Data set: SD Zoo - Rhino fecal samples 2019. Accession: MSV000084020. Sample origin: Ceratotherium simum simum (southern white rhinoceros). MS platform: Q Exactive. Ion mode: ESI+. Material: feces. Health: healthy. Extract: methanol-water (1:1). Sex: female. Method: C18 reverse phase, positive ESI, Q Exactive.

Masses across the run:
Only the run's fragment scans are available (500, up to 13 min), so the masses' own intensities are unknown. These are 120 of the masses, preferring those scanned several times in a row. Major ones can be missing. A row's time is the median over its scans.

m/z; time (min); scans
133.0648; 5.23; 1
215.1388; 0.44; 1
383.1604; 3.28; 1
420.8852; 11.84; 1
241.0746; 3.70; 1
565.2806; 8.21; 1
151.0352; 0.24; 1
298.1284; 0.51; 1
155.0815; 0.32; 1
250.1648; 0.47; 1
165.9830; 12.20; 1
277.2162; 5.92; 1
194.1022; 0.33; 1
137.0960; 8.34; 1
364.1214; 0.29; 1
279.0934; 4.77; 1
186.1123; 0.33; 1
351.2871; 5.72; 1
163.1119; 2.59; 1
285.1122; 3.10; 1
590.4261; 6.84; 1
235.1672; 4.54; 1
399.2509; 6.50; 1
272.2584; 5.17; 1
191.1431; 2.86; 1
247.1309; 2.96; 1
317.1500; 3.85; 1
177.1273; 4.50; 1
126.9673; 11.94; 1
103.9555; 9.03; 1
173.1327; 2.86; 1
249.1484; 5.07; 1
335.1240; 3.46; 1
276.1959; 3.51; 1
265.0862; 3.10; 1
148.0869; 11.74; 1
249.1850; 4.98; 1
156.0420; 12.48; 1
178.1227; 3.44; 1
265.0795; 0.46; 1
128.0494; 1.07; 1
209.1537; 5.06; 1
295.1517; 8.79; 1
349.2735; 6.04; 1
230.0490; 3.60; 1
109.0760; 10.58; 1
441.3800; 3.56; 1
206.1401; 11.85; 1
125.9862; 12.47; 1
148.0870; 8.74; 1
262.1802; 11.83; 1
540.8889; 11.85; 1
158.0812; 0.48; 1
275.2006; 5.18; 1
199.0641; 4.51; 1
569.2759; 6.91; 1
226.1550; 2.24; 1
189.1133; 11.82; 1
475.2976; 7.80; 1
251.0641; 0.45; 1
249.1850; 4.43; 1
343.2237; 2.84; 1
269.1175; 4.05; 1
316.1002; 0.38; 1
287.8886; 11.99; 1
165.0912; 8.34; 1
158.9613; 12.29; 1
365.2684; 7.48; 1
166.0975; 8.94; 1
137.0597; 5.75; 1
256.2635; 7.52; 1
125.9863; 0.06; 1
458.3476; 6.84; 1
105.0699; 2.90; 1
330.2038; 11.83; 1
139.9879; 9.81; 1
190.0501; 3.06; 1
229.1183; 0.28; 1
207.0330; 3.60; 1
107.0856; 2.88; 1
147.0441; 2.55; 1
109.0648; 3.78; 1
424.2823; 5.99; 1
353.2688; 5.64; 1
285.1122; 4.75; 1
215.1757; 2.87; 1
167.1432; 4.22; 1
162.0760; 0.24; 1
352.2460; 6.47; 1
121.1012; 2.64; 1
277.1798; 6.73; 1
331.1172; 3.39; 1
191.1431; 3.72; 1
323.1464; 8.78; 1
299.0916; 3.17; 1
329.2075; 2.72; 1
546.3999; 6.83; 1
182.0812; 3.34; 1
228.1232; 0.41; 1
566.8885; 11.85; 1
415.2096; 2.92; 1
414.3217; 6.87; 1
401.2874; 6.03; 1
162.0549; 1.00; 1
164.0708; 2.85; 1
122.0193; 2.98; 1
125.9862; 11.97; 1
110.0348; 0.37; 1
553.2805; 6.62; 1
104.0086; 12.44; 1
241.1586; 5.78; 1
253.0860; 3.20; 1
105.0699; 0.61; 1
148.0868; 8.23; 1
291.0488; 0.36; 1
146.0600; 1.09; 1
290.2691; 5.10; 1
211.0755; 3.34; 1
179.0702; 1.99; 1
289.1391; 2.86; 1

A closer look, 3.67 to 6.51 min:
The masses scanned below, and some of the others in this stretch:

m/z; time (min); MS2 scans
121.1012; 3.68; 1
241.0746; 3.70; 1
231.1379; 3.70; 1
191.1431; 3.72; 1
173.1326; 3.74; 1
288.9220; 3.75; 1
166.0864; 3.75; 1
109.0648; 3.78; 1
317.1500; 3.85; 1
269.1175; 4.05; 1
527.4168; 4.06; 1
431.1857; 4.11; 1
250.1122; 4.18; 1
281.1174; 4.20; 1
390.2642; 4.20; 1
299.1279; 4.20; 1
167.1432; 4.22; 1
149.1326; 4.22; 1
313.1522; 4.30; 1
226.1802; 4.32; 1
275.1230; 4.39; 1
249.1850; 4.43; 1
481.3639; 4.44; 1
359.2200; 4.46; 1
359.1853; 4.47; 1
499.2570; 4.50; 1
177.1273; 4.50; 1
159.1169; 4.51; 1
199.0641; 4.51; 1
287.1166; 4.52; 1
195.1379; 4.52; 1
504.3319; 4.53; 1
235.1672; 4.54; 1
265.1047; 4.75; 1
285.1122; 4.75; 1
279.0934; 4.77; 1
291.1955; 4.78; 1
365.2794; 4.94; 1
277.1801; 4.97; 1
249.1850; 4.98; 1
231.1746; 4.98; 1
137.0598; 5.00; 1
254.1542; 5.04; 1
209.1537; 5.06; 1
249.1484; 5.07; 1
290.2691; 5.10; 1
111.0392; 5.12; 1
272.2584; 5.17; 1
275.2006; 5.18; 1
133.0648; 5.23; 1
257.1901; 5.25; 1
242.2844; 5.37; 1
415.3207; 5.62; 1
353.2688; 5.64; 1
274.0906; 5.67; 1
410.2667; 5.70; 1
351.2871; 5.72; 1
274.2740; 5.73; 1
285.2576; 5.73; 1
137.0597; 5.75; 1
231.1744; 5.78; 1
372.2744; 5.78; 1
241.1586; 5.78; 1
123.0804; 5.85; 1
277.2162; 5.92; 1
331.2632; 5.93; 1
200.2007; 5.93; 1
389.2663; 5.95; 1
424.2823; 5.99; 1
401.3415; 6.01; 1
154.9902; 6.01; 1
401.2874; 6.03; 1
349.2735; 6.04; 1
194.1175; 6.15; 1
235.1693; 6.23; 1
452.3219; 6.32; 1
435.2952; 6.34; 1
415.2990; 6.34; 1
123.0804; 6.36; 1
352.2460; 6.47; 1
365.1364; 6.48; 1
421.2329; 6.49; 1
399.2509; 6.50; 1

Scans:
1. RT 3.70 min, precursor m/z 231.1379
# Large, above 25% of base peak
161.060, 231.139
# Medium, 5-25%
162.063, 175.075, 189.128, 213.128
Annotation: Composition C15H19O2+; not identified further.

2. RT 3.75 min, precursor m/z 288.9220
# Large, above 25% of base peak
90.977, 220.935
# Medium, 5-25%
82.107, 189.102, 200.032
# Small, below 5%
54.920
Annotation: Reads as inorganic or metal-containing ion.

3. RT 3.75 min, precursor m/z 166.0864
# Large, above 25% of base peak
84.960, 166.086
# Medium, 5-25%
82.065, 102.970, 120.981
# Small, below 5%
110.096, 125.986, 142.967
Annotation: Composition C9H12NO2+; not identified further. Much of the strong signal is not assigned to this ion.

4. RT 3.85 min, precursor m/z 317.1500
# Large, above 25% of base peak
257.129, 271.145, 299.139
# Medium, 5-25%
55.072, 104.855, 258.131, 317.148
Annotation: Likely formula C17H20N2O4 ([M+H]+, ion C17H21N2O4+).

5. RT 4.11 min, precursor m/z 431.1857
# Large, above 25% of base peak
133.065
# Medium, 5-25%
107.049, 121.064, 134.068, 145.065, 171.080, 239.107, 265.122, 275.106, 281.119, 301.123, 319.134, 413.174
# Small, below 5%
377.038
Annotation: Composition C27H27O5+; not identified further.

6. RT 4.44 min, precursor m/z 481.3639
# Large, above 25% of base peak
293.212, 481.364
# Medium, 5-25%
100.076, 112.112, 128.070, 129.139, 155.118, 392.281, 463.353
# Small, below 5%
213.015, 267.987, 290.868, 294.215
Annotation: Best ion formula, uncertain: C27H49N2O5+.

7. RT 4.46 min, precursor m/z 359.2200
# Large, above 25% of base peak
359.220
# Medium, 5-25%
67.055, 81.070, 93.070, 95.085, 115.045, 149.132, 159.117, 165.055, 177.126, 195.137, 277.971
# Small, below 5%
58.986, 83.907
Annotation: Best ion formula, uncertain: C20H32NaO4+. Another ion of the same compound would help confirm this.

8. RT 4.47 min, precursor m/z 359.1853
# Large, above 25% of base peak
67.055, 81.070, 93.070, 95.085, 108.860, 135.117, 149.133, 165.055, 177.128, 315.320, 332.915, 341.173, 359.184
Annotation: Composition C21H27O5+; not identified further.

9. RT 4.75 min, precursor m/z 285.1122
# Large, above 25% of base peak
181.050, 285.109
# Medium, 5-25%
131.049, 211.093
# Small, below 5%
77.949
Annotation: [M+H]+ of C17H16O4; a weak lead is Flavokawain b, COc1cc(O)c(C(=O)C=Cc2ccccc2)c(OC)c1 or something close to it.
Possible structures for C17H16O4 [M+H]+ (probability):
Flavokawain b, COc1cc(O)c(C(=O)C=Cc2ccccc2)c(OC)c1: 0.41
Alpinetin Methyl Ether, COc1cc(OC)c2c(c1)OC(c1ccccc1)CC2=O: 0.16
2',4'-dihydroxy-3'-methyl-6'-methoxychalcone, COc1cc(O)c(C)c(O)c1C(=O)C=Cc1ccccc1: 0.08
COc1cc2c(c(O)c1C)C(=O)CC(c1ccccc1)O2: 0.04
none of these: 0.31

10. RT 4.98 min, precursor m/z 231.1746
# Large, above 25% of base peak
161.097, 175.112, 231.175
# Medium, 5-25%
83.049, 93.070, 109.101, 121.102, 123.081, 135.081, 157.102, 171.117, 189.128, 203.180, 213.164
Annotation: Composition C16H23O+; not identified further.

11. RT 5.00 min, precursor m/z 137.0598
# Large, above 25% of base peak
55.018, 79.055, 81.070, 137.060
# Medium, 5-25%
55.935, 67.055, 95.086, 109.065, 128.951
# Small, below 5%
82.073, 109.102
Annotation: Composition C8H9O2+; not identified further.

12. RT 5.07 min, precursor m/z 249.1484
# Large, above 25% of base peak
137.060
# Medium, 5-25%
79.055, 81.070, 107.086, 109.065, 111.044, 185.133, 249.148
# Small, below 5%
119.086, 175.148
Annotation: Likely formula C15H20O3 ([M+H]+, ion C15H21O3+).

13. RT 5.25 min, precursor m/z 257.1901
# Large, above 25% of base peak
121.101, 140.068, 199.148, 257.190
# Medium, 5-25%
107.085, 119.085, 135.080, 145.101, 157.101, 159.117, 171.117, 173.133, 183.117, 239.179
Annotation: Composition C18H25O+; not identified further. Class: Prenol lipids.

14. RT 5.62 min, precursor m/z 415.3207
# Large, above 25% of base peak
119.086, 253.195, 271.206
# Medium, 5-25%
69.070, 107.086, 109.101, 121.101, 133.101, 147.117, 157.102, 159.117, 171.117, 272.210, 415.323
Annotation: Formula C27H42O3, ion [M+H]+. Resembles diosgenin (CC1CCC2(OC1)OC1CC3C4CC=C5CC(O)CCC5(C)C4CCC3(C)C1C2C) but not peak for peak; possibly an isomer.

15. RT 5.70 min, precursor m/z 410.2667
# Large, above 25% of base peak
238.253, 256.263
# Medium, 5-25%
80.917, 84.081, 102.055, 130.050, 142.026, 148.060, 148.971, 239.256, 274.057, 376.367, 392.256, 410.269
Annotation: Mass differences fit H2O to 392.256. Likely the lipid LPE O-14:1 (C19H40NO6P, [M+H]+).

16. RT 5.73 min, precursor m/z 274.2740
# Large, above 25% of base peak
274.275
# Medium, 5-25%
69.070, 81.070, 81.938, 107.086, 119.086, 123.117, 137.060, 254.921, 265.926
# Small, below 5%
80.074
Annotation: Best ion formula, uncertain: C16H36NO2+.

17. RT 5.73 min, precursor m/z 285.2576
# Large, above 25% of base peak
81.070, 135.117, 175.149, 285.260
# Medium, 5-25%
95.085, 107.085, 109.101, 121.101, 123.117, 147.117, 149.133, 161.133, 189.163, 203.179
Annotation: By mass alone: 161.133 C12H17+, 149.133 C11H17+, 135.117 C10H15+, 95.085 C7H11+, 81.070 C6H9+. Candidate ion formulas, none certain: C21H33+ 0.89.

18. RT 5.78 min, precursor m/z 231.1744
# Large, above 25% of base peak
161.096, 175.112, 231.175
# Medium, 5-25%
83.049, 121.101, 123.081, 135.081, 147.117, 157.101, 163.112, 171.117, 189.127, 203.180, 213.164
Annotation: Level 3: related to the [M+H]+ ion of Nootkatone, C=C(C)C1CCC2=CC(=O)CC(C)C2(C)C1, with +C (+12.0000 Da). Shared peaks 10, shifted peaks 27. Formula C16H22O, [M+H]+. The link is tentative.

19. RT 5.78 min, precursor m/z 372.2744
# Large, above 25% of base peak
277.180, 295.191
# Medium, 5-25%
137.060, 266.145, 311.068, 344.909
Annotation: Best ion formula, uncertain: C20H38NO5+.

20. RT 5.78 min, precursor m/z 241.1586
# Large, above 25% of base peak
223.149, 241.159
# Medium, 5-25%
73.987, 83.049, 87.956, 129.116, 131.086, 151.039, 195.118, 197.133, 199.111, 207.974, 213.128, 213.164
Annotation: Composition C17H21O+; not identified further.
Possible structures for C17H20O [M+H]+ (probability):
C=CCC1=CC=CC2OCC3C=CC=CC3C2C1: 0.06
3-benzylidene-1,4,4-trimethylbicyclo[3.2.0]heptan-2-one, CC1(C)C(=Cc2ccccc2)C(=O)C2(C)CCC12: 0.05
none of these: 0.89

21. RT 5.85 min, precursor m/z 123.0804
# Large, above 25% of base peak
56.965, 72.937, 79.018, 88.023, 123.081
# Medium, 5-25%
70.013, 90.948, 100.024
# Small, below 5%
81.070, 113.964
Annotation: Likely formula C8H10O ([M+H]+, ion C8H11O+).

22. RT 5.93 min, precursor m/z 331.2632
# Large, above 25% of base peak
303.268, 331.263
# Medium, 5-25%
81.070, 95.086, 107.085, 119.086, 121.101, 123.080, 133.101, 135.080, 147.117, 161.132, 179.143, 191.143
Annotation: Composition C22H35O2+; not identified further.

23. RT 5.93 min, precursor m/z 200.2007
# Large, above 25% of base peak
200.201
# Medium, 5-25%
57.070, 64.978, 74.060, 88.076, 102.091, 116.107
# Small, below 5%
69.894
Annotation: Likely Dodecanamide, CCCCCCCCCCCC(N)=O or a close isomer (C12H25NO, [M+H]+).

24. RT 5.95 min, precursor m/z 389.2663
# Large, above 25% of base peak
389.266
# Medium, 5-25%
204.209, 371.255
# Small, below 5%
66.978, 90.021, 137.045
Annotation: Mass differences fit H2O to 371.255. Candidate ion formulas, none certain: C22H38NaO4+ 0.83. If right, neutral C22H38O4, [M+Na]+.

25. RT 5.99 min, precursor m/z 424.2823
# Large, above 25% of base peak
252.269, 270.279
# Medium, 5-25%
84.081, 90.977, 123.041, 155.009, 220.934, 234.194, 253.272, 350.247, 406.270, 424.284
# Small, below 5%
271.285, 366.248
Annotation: Likely formula C20H42NO6P ([M+H]+, ion C20H43NO6P+). Class: Glycerophospholipids.

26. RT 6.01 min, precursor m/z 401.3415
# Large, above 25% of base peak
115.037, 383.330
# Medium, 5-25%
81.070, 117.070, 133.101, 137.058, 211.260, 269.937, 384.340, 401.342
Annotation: Best ion formula, uncertain: C27H45O2+.

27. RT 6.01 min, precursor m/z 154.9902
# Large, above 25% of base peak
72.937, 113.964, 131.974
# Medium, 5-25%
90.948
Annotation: Reads as inorganic or metal-containing ion.

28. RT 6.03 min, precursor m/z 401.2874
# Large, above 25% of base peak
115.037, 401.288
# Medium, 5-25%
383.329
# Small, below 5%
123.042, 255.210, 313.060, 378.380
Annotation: Likely formula C20H42O6 ([M+Na]+, ion C20H42NaO6+).

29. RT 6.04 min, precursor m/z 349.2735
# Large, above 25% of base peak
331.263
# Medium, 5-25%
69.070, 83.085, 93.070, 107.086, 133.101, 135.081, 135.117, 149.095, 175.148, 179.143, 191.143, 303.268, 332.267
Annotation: Composition C22H37O3+; not identified further.

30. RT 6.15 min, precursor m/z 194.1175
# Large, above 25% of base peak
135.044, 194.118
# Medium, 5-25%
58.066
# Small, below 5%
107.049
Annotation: Mass differences fit C3H9N to 135.044. [M]+ of C11H16NO2; best candidate, uncertain: (4-carboxyphenyl)methyl-trimethylazanium, C[N+](C)(C)Cc1ccc(C(=O)O)cc1.
Possible structures for C11H16NO2 [M]+ (probability):
(4-carboxyphenyl)methyl-trimethylazanium, C[N+](C)(C)Cc1ccc(C(=O)O)cc1: 0.58
(3-carboxyphenyl)methyl-trimethylazanium, C[N+](C)(C)Cc1cccc(C(=O)O)c1: 0.06
none of these: 0.36

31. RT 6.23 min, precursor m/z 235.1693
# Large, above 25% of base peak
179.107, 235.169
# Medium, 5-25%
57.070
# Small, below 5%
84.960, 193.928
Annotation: Mass differences fit C4H8 to 179.107. Likely formula C15H22O2 ([M+H]+, ion C15H23O2+).
Possible structures for C15H22O2 [M+H]+ (probability):
3,5-Ditert-butyl-4-hydroxybenzaldehyde, CC(C)(C)c1cc(C=O)cc(C(C)(C)C)c1O: 0.36
3,5-Di-tert-butylsalicylaldehyde, CC(C)(C)c1cc(C=O)c(O)c(C(C)(C)C)c1: 0.09
1-(4-butoxyphenyl)pentan-1-one, CCCCOc1ccc(C(=O)CCCC)cc1: 0.06
none of these: 0.49

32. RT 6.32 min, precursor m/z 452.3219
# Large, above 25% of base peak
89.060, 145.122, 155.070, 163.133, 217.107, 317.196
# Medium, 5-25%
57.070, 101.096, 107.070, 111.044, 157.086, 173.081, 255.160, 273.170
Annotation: [M+NH4]+ of C22H42O8, probably Bis[2-(2-butoxyethoxy)ethyl] hexandioate, CCCCOCCOCCOC(=O)CCCCC(=O)OCCOCCOCCCC.
Possible structures for C22H42O8 [M+NH4]+ (probability):
Bis[2-(2-butoxyethoxy)ethyl] hexandioate, CCCCOCCOCCOC(=O)CCCCC(=O)OCCOCCOCCCC: 0.71
bis[2-(2-butoxyethoxy)ethyl] 2-propylpropanedioate, CCCCOCCOCCOC(=O)C(CCC)C(=O)OCCOCCOCCCC: 0.03
none of these: 0.26

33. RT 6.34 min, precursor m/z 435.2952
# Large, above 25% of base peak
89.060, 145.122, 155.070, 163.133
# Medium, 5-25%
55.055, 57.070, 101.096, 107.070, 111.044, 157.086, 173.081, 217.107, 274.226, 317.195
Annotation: Elutes with scan 32, and together they fit one molecule, C22H42O8, as [M+NH4]+ there and [M+H]+ here. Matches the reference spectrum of Bis[2-(2-butoxyethoxy)ethyl] hexandioate. Formula C22H42O8, ion [M+H]+, structure CCCCOCCOCCOC(=O)CCCCC(=O)OCCOCCOCCCC. Stereochemistry is not determined.

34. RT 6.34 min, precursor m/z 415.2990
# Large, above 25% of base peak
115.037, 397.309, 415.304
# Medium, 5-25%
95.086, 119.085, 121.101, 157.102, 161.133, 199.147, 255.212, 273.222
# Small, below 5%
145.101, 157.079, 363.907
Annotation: By mass alone: 161.133 C12H17+, 157.102 C12H13+, 121.101 C9H13+, 119.085 C9H11+, 95.086 C7H11+.

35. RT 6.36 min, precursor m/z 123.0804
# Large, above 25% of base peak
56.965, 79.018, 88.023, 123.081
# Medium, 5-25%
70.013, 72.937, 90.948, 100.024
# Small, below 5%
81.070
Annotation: Likely formula C8H10O ([M+H]+, ion C8H11O+).

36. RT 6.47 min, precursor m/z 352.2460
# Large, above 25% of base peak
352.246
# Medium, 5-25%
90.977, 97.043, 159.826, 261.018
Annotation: Best ion formula, uncertain: C18H35NNaO4+. A better scan would help confirm this.

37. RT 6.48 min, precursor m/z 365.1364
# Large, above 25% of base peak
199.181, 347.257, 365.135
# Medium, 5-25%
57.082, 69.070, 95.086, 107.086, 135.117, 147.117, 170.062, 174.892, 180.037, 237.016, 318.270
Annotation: Best ion formula, uncertain: C20H22NaO5+. A better scan would help confirm this.

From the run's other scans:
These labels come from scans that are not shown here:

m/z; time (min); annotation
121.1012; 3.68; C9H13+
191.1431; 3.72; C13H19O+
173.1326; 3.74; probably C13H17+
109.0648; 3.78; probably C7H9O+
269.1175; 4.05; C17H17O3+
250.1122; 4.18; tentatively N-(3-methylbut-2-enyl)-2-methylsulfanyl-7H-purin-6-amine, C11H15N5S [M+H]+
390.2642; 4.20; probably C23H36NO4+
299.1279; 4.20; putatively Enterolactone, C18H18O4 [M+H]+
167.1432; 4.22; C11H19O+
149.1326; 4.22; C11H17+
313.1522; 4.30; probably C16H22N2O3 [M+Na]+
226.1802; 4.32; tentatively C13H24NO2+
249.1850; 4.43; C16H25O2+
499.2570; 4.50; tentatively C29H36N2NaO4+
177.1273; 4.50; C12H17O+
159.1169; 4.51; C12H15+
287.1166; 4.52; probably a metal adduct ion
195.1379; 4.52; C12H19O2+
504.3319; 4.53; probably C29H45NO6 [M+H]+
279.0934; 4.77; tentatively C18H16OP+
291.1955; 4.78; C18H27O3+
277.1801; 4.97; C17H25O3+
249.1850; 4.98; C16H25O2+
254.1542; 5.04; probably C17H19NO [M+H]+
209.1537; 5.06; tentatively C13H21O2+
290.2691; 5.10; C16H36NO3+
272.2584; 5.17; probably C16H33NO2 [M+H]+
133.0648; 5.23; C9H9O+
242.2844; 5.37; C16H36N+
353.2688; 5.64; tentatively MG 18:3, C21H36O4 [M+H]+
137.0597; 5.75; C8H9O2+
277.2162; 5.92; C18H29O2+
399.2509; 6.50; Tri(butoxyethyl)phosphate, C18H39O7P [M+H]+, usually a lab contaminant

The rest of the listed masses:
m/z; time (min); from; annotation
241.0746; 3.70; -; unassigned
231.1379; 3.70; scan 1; C15H19O2+
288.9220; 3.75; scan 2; probably an inorganic or metal-containing ion
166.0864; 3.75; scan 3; probably C9H12NO2+ (the spectrum may be mixed)
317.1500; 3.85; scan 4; probably C17H20N2O4 [M+H]+
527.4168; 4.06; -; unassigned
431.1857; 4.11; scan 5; C27H27O5+
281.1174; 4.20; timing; probably [M+H-H2O]+ of the molecule that gives 299.1279 (putatively Enterolactone)
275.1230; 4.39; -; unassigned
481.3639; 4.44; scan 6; tentatively C27H49N2O5+
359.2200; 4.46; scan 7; tentatively C20H32NaO4+
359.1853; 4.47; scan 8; C21H27O5+
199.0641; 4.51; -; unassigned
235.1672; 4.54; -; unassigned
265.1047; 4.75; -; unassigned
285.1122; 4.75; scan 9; tentatively Flavokawain b or an isomer, C17H16O4 [M+H]+
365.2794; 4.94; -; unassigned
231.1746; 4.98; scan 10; C16H23O+
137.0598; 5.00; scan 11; C8H9O2+
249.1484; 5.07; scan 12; probably C15H20O3 [M+H]+
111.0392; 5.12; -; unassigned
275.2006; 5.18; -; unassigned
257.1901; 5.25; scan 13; C18H25O+
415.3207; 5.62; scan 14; tentatively diosgenin or an isomer, C27H42O3 [M+H]+
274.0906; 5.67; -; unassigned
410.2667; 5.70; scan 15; likely LPE O-14:1, C19H40NO6P [M+H]+
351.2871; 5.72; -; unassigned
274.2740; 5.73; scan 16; tentatively C16H36NO2+
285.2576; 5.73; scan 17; unassigned
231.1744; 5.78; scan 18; probably C16H22O [M+H]+
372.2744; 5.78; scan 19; tentatively C20H38NO5+
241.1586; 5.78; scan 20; C17H21O+
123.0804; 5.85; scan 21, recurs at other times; probably C8H10O [M+H]+ (perhaps background, or a peak's tail)
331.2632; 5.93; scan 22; C22H35O2+
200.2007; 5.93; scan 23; likely Dodecanamide or an isomer, C12H25NO [M+H]+, usually a lab contaminant
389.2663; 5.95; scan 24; unassigned
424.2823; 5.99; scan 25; probably C20H42NO6P [M+H]+
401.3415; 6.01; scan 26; tentatively C27H45O2+
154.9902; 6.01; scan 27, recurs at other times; probably an inorganic or metal-containing ion (perhaps background, or a peak's tail)
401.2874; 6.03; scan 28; probably C20H42O6 [M+Na]+
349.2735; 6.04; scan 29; C22H37O3+
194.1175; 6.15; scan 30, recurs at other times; tentatively (4-carboxyphenyl)methyl-trimethylazanium, C11H16NO2 [M]+, usually a lab contaminant (perhaps background, or a peak's tail)
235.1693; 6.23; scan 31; probably C15H22O2 [M+H]+
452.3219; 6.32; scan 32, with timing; probably [M+NH4]+ of the molecule that gives 435.2952 (putatively Bis[2-(2-butoxyethoxy)ethyl] hexandioate), usually a lab contaminant
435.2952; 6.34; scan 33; putatively Bis[2-(2-butoxyethoxy)ethyl] hexandioate, C22H42O8 [M+H]+, usually a lab contaminant
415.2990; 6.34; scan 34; unassigned
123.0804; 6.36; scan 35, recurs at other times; probably C8H10O [M+H]+ (perhaps background, or a peak's tail)
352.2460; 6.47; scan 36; tentatively C18H35NNaO4+
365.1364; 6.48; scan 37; tentatively C20H22NaO5+
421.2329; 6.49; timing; probably [M+Na]+ of the molecule that gives 399.2509 (Tri(butoxyethyl)phosphate), usually a lab contaminant

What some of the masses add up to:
- At 4.20 min, 2 masses probably come from one molecule, putatively Enterolactone (C18H18O4): 299.1279 [M+H]+ and 281.1174 [M+H-H2O]+.
- At 6.34 min, 2 masses probably come from one molecule, putatively Bis[2-(2-butoxyethoxy)ethyl] hexandioate (C22H42O8), usually a lab contaminant: 435.2952 [M+H]+ and 452.3219 [M+NH4]+.
- At 6.50 min, 2 masses probably come from one molecule, Tri(butoxyethyl)phosphate (C18H39O7P), usually a lab contaminant: 399.2509 [M+H]+ and 421.2329 [M+Na]+.